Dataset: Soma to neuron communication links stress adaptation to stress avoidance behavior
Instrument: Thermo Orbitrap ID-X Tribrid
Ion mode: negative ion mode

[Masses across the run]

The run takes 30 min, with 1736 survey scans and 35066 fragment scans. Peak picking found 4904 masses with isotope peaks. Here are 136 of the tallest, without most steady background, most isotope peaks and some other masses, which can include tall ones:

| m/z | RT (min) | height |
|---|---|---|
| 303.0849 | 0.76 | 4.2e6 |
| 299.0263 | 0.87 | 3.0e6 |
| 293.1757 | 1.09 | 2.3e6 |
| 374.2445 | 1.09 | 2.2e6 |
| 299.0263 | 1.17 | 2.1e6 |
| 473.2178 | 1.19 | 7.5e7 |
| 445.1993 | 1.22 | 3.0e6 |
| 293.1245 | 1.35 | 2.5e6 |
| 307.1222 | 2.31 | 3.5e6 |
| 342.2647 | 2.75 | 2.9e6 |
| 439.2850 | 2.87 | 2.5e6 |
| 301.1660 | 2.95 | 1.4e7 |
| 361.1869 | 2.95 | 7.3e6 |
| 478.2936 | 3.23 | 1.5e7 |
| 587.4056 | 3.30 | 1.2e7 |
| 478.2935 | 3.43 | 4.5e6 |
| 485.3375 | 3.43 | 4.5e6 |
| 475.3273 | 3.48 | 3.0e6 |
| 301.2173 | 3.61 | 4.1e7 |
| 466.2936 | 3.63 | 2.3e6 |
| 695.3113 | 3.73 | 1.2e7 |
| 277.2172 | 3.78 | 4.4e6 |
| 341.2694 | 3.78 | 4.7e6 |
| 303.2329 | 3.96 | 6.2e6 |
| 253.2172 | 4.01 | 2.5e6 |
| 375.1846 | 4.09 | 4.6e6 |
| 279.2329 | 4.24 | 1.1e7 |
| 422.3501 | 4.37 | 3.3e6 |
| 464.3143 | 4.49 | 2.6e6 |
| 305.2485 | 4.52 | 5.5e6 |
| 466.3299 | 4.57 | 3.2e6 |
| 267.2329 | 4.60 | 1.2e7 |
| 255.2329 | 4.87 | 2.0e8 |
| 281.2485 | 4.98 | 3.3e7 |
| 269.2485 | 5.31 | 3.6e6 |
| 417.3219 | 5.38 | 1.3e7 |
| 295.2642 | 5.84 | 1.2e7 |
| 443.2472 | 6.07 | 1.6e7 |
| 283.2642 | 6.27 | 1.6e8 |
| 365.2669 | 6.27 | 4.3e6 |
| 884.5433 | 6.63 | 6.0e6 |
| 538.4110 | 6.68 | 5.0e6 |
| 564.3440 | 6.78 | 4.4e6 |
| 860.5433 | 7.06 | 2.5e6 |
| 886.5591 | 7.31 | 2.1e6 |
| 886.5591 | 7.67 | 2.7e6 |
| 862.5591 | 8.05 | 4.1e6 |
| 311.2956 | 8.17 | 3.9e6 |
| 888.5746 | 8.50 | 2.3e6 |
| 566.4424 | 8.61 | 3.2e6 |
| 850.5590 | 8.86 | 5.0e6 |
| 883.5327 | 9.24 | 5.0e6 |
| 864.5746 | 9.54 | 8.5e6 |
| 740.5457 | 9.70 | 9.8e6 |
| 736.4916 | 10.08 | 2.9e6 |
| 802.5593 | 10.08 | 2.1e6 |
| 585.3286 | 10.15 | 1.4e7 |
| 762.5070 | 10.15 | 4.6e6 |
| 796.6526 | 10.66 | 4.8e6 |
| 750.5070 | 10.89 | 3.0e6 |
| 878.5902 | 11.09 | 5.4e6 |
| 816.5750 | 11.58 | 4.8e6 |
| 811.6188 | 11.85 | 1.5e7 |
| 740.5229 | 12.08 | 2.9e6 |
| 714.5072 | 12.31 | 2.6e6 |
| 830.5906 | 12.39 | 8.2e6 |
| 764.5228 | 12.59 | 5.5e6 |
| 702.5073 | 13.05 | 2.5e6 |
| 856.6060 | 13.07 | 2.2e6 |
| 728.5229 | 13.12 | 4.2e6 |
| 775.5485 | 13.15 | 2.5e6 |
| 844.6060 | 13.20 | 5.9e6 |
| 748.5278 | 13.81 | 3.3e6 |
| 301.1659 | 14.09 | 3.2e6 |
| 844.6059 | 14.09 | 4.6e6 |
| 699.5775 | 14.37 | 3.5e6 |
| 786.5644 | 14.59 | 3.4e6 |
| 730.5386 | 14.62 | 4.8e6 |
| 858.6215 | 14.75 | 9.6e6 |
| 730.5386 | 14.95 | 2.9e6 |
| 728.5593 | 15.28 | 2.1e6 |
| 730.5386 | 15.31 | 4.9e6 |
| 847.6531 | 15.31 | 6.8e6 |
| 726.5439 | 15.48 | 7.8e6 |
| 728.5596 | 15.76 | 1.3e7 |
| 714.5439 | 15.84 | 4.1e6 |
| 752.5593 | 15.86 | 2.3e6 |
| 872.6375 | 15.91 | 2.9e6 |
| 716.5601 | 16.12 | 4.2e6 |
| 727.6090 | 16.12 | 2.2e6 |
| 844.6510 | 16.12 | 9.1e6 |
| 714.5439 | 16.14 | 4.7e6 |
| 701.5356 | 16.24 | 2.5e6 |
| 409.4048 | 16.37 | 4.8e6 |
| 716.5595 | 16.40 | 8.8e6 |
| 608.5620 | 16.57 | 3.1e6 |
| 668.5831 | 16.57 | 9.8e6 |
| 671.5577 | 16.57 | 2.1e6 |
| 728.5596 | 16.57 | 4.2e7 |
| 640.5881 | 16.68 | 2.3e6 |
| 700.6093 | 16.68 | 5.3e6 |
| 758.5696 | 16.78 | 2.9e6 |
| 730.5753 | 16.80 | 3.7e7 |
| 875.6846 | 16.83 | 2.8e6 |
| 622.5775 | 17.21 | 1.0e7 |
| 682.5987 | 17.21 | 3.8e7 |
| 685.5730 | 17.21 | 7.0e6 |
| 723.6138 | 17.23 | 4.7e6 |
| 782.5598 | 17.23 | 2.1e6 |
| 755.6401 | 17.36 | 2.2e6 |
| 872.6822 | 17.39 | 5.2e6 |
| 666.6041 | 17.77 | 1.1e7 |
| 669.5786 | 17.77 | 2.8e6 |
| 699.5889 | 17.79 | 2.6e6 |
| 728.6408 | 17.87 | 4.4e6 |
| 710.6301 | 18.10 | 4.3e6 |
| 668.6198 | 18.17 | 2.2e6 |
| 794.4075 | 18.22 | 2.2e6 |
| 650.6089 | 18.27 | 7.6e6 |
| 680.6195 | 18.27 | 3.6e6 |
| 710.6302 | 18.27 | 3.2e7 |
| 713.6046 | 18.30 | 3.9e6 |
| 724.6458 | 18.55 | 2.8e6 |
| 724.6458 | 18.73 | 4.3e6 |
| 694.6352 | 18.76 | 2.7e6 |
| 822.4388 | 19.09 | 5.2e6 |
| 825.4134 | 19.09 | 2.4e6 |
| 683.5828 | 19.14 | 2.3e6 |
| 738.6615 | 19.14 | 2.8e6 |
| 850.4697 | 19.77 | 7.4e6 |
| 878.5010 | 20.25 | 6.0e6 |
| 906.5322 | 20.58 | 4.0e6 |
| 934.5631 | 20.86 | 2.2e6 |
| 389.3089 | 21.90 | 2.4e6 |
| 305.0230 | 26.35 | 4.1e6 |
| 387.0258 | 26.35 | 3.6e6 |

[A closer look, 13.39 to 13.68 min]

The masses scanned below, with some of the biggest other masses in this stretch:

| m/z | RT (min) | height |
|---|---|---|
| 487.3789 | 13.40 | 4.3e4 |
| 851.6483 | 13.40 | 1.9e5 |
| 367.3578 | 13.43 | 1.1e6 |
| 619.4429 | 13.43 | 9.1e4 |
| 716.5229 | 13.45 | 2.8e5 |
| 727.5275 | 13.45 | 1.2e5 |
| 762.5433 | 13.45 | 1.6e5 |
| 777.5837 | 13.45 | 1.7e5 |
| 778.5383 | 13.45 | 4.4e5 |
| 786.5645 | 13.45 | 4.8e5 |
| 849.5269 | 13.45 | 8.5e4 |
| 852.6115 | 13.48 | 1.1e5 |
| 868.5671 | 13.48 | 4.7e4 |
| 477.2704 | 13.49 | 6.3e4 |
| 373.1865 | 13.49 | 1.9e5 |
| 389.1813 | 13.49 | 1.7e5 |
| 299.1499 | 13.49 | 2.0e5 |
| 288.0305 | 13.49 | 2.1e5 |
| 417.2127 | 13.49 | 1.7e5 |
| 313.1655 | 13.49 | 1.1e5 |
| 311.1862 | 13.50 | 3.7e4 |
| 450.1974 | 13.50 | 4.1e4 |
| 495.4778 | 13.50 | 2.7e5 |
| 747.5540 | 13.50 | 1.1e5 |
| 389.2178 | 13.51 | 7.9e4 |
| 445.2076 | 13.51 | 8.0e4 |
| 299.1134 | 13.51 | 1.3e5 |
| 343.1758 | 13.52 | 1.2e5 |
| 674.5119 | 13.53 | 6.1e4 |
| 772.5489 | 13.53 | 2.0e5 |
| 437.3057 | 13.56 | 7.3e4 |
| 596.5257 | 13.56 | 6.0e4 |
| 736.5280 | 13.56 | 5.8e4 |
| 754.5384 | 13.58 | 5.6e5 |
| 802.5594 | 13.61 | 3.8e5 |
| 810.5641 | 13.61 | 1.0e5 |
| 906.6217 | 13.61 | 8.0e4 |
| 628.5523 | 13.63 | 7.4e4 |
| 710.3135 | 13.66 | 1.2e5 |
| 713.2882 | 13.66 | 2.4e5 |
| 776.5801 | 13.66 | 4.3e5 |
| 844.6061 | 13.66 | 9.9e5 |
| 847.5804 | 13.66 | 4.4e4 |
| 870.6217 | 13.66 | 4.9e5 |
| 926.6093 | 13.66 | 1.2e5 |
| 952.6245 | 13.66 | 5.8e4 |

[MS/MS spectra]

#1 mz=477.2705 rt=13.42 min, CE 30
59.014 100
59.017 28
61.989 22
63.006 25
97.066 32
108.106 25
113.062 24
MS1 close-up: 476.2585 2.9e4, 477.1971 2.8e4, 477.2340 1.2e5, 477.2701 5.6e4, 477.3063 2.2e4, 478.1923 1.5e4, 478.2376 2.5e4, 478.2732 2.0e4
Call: Ion formula C23H41O10-; adduct and structure open. This ion alone may not settle the call. Confidence 0.92.
Peaks: 59.014 C2H3O2-; 97.066 C6H9O-; 113.062 C6H9O2-

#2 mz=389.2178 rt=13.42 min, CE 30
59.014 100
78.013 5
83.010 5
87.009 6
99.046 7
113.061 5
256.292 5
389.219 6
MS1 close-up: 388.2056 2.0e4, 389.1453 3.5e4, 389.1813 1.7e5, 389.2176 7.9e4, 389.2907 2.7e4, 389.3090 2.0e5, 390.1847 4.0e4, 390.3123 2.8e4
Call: Ion formula C19H33O8-; adduct and structure open. Confidence 0.95.
Peaks: 59.014 C2H3O2-; 87.009 C3H3O3-; 99.046 C5H7O2-; 113.061 C6H9O2-; 389.219 precursor

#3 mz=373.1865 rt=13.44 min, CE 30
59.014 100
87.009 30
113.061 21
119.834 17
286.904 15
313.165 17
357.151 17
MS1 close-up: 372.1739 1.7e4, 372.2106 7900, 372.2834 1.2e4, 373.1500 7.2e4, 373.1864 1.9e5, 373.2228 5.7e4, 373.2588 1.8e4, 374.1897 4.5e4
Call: Ion formula C18H29O8-; adduct and structure open. Confidence 0.98.
Peaks: 59.014 C2H3O2-; 87.009 C3H3O3-; 113.061 C6H9O2-; 313.165 C16H25O6- loss of C2H4O2

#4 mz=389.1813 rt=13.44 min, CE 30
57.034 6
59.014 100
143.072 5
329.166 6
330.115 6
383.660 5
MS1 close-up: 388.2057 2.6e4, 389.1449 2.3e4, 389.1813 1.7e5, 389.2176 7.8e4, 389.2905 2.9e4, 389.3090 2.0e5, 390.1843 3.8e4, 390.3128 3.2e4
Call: Ion formula C18H29O9-; adduct and structure open. Confidence 0.92.
Peaks: 57.034 C3H5O-; 59.014 C2H3O2-; 143.072 C7H11O3-

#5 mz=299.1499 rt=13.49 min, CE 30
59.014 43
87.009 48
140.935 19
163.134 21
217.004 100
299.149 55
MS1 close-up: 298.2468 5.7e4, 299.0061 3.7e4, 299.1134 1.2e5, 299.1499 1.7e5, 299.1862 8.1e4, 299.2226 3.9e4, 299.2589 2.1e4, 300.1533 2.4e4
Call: Best ion formula, uncertain: C15H23O6-. This scan alone may not settle the call. The spectrum may be mixed.

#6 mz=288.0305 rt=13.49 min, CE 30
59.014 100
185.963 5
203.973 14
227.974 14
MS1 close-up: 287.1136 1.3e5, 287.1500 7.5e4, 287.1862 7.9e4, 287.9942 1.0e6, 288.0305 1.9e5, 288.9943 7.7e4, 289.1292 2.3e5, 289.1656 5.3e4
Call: Candidate ion formulas, none certain: C11H12Cl2N3O2- 0.33. The spectrum may be mixed.

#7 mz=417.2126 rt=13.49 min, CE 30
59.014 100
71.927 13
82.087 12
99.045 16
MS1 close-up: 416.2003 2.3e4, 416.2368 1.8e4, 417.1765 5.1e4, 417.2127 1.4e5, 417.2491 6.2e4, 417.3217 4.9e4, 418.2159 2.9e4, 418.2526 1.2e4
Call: Best ion formula, uncertain: C20H33O9-. Confidence 0.89. The spectrum may be mixed.
Peaks: 59.014 C2H3O2-; 99.045 C5H7O2-

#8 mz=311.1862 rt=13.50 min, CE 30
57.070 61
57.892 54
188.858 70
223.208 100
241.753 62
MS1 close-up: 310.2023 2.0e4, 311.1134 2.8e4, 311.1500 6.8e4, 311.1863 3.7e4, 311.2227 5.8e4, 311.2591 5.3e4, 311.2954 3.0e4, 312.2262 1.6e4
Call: Ion formula C17H27O5-; adduct and structure open. The spectrum may be mixed.

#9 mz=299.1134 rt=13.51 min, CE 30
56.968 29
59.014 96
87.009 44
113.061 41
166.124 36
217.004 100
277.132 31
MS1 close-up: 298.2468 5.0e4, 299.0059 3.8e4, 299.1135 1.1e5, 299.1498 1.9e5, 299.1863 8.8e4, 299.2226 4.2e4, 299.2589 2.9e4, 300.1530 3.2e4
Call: Ion formula C14H19O7-; adduct and structure open. This scan alone may not settle the call. The spectrum may be mixed.

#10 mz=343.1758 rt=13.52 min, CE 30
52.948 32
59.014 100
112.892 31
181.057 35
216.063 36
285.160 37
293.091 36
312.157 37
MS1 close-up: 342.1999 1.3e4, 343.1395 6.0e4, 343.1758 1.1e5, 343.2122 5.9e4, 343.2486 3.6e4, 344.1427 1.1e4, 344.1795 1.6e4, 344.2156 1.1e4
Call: Best ion formula, uncertain: C17H27O7-. Confidence 0.78. The spectrum may be mixed.
Peaks: 59.014 C2H3O2-; 216.063 C9H12O6-•; 312.157 C16H24O6-•

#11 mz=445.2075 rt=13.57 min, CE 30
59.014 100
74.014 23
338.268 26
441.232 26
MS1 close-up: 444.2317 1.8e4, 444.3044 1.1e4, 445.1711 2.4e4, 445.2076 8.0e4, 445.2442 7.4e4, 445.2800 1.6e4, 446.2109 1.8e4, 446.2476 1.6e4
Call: Best ion formula, uncertain: C21H33O10-. Confidence 0.53. The spectrum may be mixed.
Peaks: 59.014 C2H3O2-

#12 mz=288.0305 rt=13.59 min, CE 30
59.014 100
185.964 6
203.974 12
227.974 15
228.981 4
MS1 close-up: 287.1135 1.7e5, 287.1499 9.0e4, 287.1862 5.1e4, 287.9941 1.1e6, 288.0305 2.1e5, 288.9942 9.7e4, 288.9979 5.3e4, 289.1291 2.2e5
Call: Candidate ion formulas, none certain: C11H12Cl2N3O2- 0.61. If right, neutral C11H13Cl2N3O2, [M-H]-. Under C11H12Cl2N3O2-: assigned product ions: 227.974 C8H4Cl2N3O-, 203.974 C6H4Cl2N3O-, 185.964 C6H2Cl2N3-, 59.014 C2H3O2-. The spectrum may be mixed.

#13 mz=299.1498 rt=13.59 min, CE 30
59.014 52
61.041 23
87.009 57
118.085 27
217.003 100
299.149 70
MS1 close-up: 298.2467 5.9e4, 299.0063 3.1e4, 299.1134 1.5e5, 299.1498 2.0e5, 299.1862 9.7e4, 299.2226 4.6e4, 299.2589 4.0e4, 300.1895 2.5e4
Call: Best ion formula, uncertain: C15H23O6-. This scan alone may not settle the call. The spectrum may be mixed.

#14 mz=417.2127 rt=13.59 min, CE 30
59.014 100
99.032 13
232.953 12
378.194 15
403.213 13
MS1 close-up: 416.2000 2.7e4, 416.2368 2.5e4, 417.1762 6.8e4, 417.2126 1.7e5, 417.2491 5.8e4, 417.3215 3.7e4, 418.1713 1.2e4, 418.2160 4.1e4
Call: Ion formula C20H33O9-; adduct and structure open. This scan alone may not settle the call. Confidence 0.95.
Peaks: 59.014 C2H3O2-

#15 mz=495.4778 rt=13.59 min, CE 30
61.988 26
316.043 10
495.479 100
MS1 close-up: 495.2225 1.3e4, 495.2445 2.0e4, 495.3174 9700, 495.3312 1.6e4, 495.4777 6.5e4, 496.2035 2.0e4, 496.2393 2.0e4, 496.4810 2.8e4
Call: Best ion formula, uncertain: C32H63O3-. This scan alone may not settle the call. The spectrum may be mixed.

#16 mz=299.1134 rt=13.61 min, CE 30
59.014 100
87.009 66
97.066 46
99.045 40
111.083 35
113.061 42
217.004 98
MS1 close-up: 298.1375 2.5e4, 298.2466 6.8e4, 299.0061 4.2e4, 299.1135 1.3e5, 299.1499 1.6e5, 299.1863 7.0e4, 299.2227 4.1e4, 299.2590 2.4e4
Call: Ion formula C14H19O7-; adduct and structure open. This scan alone may not settle the call. Confidence 0.90. The spectrum may be mixed.
Peaks: 59.014 C2H3O2-; 87.009 C3H3O3-; 97.066 C6H9O-; 99.045 C5H7O2-; 113.061 C6H9O2-

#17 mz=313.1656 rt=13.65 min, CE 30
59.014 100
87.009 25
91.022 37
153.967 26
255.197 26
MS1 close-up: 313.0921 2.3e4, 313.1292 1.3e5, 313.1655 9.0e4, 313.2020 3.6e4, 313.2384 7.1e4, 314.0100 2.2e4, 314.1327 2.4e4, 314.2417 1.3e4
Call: Best ion formula, uncertain: C16H25O6-. This scan alone may not settle the call. Confidence 0.87. The spectrum may be mixed.
Peaks: 59.014 C2H3O2-; 87.009 C3H3O3-

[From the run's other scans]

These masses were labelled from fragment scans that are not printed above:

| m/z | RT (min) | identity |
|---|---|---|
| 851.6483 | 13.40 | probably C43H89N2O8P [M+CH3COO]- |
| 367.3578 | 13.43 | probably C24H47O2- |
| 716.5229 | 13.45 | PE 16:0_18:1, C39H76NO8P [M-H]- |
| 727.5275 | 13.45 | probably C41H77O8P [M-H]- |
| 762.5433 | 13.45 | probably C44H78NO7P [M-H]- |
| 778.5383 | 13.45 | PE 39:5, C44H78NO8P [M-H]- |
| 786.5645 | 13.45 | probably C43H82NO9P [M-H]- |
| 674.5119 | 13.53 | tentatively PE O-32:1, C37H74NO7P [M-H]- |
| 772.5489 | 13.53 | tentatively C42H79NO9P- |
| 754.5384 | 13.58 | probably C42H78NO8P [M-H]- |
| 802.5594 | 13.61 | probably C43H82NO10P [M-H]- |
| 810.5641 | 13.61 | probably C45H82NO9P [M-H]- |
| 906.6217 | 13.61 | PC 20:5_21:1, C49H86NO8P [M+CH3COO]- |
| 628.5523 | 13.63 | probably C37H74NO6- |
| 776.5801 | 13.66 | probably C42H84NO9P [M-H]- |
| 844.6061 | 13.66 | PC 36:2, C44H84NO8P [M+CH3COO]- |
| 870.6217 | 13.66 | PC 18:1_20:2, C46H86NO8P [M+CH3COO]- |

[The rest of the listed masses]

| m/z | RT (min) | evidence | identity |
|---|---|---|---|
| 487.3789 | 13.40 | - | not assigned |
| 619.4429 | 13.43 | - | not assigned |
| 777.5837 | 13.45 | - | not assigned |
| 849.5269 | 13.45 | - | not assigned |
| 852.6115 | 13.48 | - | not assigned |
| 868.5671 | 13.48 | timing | probably [M-H+CH3COONa]- of the molecule that gives 786.5645 (C43H82NO9P) |
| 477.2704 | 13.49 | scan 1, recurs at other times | probably C23H41O10- (perhaps background, or a peak's tail) |
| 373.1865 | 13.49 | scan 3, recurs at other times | C18H29O8- (perhaps background, or a peak's tail) |
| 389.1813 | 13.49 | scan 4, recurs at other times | C18H29O9- (perhaps background, or a peak's tail) |
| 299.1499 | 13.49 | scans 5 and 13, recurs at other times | tentatively C15H23O6- (the spectrum may be mixed) (perhaps background, or a peak's tail) |
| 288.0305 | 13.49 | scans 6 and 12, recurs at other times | not assigned (perhaps background, or a peak's tail) |
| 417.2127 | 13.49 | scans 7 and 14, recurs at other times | tentatively C20H33O9- (the spectrum may be mixed) (perhaps background, or a peak's tail) |
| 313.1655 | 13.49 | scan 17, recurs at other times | tentatively C16H25O6- (the spectrum may be mixed) (perhaps background, or a peak's tail) |
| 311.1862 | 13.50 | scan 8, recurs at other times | probably C17H27O5- (the spectrum may be mixed) (perhaps background, or a peak's tail) |
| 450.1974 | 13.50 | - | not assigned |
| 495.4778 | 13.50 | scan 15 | tentatively C32H63O3- (the spectrum may be mixed) |
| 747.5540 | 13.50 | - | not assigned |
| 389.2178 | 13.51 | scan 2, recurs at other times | C19H33O8- (perhaps background, or a peak's tail) |
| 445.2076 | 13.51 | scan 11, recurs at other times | tentatively C21H33O10- (the spectrum may be mixed) (perhaps background, or a peak's tail) |
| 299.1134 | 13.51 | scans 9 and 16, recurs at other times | probably C14H19O7- (the spectrum may be mixed) (perhaps background, or a peak's tail) |
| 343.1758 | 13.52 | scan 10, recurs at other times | tentatively C17H27O7- (the spectrum may be mixed) (perhaps background, or a peak's tail) |
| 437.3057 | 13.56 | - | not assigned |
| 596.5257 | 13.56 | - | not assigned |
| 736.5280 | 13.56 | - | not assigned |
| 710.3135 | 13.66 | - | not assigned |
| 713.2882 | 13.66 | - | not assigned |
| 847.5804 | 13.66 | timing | probably [M+NO3]- of the molecule that gives 844.6061 (PC 36:2) |
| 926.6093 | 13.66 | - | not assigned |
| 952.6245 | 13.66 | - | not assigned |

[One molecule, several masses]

- At 13.45 min, 2 masses probably come from one molecule, C43H82NO9P: 786.5645 [M-H]- and 868.5671 [M-H+CH3COONa]-.
- At 13.66 min, 2 masses probably come from one molecule, PC 36:2 (C44H84NO8P): 844.6061 [M+CH3COO]- and 847.5804 [M+NO3]-.